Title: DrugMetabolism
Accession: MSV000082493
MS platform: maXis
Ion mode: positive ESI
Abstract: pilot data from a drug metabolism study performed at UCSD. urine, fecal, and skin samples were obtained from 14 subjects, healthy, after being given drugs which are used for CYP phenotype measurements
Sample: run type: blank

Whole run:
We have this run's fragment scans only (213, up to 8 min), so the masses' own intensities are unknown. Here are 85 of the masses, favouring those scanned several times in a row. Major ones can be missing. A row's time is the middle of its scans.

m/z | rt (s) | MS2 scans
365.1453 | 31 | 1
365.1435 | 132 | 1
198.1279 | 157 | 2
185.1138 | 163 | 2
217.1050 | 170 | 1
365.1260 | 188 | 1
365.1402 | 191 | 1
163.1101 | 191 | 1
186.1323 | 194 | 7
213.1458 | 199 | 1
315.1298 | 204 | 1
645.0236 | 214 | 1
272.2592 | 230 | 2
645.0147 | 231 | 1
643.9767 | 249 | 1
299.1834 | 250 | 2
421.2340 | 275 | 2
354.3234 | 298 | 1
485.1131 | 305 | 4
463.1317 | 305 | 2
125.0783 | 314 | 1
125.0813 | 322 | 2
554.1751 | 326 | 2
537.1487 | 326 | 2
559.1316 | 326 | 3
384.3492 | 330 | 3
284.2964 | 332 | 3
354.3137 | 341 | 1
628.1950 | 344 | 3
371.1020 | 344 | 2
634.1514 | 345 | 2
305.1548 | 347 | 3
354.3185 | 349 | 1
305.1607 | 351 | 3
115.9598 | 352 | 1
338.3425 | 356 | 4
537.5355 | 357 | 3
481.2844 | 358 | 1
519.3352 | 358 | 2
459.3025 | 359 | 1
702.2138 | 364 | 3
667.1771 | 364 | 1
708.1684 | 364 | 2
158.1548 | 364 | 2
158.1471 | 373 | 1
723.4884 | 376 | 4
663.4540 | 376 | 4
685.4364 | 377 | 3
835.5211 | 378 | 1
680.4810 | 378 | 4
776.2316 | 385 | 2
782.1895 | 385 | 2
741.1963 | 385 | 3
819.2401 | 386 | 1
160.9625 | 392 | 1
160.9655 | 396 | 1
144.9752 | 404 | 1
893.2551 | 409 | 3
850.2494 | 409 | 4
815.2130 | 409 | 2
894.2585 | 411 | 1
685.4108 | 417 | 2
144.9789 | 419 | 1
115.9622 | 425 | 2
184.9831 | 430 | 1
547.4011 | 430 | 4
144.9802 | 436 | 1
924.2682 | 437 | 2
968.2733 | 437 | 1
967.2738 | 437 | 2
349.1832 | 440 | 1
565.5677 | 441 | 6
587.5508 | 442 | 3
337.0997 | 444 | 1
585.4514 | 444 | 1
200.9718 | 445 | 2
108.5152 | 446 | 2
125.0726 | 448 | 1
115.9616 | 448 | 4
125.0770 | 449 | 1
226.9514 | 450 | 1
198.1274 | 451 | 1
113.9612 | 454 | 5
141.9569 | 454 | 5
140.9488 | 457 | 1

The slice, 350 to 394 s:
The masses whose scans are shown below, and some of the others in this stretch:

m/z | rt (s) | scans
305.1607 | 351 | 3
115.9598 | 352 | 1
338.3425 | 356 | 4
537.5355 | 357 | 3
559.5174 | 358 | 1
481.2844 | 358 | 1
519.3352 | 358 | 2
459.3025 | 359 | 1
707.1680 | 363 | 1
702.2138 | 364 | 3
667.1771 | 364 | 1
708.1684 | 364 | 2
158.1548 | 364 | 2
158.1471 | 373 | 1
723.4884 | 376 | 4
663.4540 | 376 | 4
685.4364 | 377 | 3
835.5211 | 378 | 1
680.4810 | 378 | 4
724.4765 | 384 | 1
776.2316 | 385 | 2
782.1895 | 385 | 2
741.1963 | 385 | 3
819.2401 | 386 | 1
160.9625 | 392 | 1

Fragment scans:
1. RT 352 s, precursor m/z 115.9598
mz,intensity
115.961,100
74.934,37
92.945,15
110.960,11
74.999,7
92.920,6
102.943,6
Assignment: Reads as inorganic or metal-containing ion.

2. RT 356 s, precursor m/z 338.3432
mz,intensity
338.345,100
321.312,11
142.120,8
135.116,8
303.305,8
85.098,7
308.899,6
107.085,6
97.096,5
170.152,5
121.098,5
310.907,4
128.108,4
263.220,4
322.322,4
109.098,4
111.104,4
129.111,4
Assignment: Mass differences fit H2O + NH3 to 303.305. Candidate ion formulas, none certain: C22H44NO+, score 0.40.

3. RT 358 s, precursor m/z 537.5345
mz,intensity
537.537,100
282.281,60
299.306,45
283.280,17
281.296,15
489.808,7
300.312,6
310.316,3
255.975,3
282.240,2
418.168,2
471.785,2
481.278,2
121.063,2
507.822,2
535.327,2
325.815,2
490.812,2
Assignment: The ion is C34H69N2O2+. A better scan would help confirm this.

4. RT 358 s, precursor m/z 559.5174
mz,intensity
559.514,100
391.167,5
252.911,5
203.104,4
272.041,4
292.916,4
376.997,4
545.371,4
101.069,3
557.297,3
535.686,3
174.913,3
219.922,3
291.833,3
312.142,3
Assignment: Tentative composition C34H68N2NaO2+. This ion alone may not settle the call.

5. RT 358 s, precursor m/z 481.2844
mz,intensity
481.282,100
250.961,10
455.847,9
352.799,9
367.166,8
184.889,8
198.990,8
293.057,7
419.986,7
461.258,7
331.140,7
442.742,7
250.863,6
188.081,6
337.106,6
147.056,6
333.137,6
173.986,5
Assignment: The ion is C28H43NaO3P+. This ion alone may not settle the call.

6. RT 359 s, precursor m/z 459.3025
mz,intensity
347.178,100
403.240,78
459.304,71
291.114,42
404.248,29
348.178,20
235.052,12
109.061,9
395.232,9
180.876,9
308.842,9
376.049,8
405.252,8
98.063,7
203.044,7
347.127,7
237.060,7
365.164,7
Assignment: Tentatively bis(2,4-ditert-butylphenyl) hydrogen phosphite, CC(C)(C)c1ccc(OP(O)Oc2ccc(C(C)(C)C)cc2C(C)(C)C)c(C(C)(C)C)c1 (C28H43O3P, [M+H]+). Class: Benzene and substituted derivatives.
Chance of each structure for C28H43O3P [M+H]+: 0.51 bis(2,4-ditert-butylphenyl) hydrogen phosphite, CC(C)(C)c1ccc(OP(O)Oc2ccc(C(C)(C)C)cc2C(C)(C)C)c(C(C)(C)C)c1; 0.03 bis(2,6-ditert-butylphenyl) hydrogen phosphite, CC(C)(C)c1cccc(C(C)(C)C)c1OP(O)Oc1c(C(C)(C)C)cccc1C(C)(C)C; 0.46 something else
Assigned peaks: 291.114 = C16H20O3P+; 347.178 = C20H28O3P+; 403.240 = C24H36O3P+ (C4H8 lost); 459.304 = C28H44O3P+ (precursor)

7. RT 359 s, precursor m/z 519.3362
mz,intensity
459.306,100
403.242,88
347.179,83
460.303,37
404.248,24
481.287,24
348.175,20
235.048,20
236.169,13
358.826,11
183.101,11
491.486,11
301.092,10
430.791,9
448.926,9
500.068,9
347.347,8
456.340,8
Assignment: Tentative composition C30H49NO4P+. What was isolated is the M+1 isotope of that ion.

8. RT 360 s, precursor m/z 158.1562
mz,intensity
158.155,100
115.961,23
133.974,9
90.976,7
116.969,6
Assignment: Reads as inorganic or metal-containing ion. A better scan would help confirm this.

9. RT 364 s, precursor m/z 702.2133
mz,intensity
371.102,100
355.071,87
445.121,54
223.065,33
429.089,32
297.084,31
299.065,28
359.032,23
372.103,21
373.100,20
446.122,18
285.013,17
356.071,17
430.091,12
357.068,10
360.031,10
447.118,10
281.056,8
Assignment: Reads as siloxane background ion.

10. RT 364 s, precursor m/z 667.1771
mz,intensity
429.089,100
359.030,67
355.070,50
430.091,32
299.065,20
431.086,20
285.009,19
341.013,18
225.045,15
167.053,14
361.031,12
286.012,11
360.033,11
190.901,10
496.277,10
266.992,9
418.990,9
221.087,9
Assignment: Reads as siloxane background ion.

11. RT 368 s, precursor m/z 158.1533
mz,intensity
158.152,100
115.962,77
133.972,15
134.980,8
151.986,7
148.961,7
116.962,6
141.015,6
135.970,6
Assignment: Tentative composition C9H20NO+. A better scan would help confirm this.

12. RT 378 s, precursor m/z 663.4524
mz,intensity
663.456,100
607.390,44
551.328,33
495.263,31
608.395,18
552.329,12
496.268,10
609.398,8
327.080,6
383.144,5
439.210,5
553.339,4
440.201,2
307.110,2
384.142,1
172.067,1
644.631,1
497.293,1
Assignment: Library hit: Tris(2,4-di-tert-butylphenyl)phosphate; C42H63O4P; [M+H]+; CC(C)(C)c1ccc(OP(=O)(Oc2ccc(C(C)(C)C)cc2C(C)(C)C)Oc2ccc(C(C)(C)C)cc2C(C)(C)C)c(C(C)(C)C)c1. Compound class: Organic phosphoric acids and derivatives.
Assigned peaks: 495.263 = C30H40O4P+; 551.328 = C34H48O4P+; 553.339 = C34H50O4P+; 607.390 = C38H56O4P+ (C4H8 lost); 663.456 = C42H64O4P+ (precursor)

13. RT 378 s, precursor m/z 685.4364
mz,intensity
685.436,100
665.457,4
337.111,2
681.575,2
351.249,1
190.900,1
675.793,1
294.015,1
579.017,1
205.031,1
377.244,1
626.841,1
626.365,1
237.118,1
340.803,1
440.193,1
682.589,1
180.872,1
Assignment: Comes out with scan 12, and the two masses fit one molecule, C42H63O4P, as [M+H]+ there and [M+Na]+ here. So this ion is probably C42H63NaO4P+.

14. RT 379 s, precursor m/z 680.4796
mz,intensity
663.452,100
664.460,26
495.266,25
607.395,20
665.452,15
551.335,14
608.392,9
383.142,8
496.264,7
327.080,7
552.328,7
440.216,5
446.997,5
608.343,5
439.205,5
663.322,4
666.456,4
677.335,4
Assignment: Appears at about the same time as scan 12, and the two masses fit one molecule, C42H63O4P, as [M+H]+ there and [M+NH4]+ here. Tentatively Tris(2,4-di-tert-butylphenyl)phosphate, CC(C)(C)c1ccc(OP(=O)(Oc2ccc(C(C)(C)C)cc2C(C)(C)C)Oc2ccc(C(C)(C)C)cc2C(C)(C)C)c(C(C)(C)C)c1 (C42H63O4P, [M+NH4]+).
Chance of each structure for C42H63O4P [M+NH4]+: 0.60 Tris(2,4-di-tert-butylphenyl)phosphate, CC(C)(C)c1ccc(OP(=O)(Oc2ccc(C(C)(C)C)cc2C(C)(C)C)Oc2ccc(C(C)(C)C)cc2C(C)(C)C)c(C(C)(C)C)c1; 0.40 something else
Assigned peaks: 383.142 = C22H24O4P+; 439.205 = C26H32O4P+; 495.266 = C30H40O4P+; 607.395 = C38H56O4P+ (C4H11N lost); 663.452 = C42H64O4P+ (NH3 lost)

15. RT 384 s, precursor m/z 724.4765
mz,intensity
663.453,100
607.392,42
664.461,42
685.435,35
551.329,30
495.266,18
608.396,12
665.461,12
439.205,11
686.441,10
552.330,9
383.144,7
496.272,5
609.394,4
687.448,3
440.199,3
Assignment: Candidate ion formulas, none certain: C36H71NO11P+, score 0.10.

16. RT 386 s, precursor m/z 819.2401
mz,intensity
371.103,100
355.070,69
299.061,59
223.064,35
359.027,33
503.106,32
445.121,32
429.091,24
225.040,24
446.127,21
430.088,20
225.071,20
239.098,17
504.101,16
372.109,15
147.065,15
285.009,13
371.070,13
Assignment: Reads as siloxane background ion. A better scan would help confirm this.

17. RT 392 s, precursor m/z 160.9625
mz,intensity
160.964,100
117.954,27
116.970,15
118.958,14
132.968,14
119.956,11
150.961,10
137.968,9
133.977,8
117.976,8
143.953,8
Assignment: Reads as inorganic or metal-containing ion. A better scan would help confirm this.

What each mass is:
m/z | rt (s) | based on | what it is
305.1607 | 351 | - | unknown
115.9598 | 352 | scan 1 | probably an inorganic or metal-containing ion
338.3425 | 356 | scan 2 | unknown
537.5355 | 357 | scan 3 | probably C34H69N2O2+
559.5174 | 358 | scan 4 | tentatively C34H68N2NaO2+
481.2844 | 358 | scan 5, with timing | probably [M+Na]+ of the molecule that gives 459.3025 (C28H43O3P), usually a lab contaminant
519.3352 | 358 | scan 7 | perhaps an isotope peak of C30H49NO4P+
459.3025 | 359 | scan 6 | tentatively bis(2,4-ditert-butylphenyl) hydrogen phosphite, C28H43O3P [M+H]+, usually a lab contaminant
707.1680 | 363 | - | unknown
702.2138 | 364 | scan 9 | probably a siloxane background ion
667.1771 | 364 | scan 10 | probably a siloxane background ion
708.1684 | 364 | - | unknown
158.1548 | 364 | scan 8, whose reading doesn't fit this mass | unknown
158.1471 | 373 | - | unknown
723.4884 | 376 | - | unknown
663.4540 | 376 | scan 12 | putatively Tris(2,4-di-tert-butylphenyl)phosphate, C42H63O4P [M+H]+, usually a lab contaminant
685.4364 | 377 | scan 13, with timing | probably [M+Na]+ of the molecule that gives 663.4540 (putatively Tris(2,4-di-tert-butylphenyl)phosphate), usually a lab contaminant
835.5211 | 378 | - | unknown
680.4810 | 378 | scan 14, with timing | probably [M+NH4]+ of the molecule that gives 663.4540 (putatively Tris(2,4-di-tert-butylphenyl)phosphate), usually a lab contaminant
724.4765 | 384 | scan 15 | unknown
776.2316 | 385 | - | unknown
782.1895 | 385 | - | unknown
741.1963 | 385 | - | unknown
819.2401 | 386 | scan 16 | probably a siloxane background ion
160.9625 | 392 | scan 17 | probably an inorganic or metal-containing ion

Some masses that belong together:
- At 359 s, 2 masses probably come from one molecule, tentatively bis(2,4-ditert-butylphenyl) hydrogen phosphite (C28H43O3P), usually a lab contaminant: 459.3025 [M+H]+ and 481.2844 [M+Na]+.
- At 376 s, 3 masses probably come from one molecule, putatively Tris(2,4-di-tert-butylphenyl)phosphate (C42H63O4P), usually a lab contaminant: 663.4540 [M+H]+, 685.4364 [M+Na]+ and 680.4810 [M+NH4]+.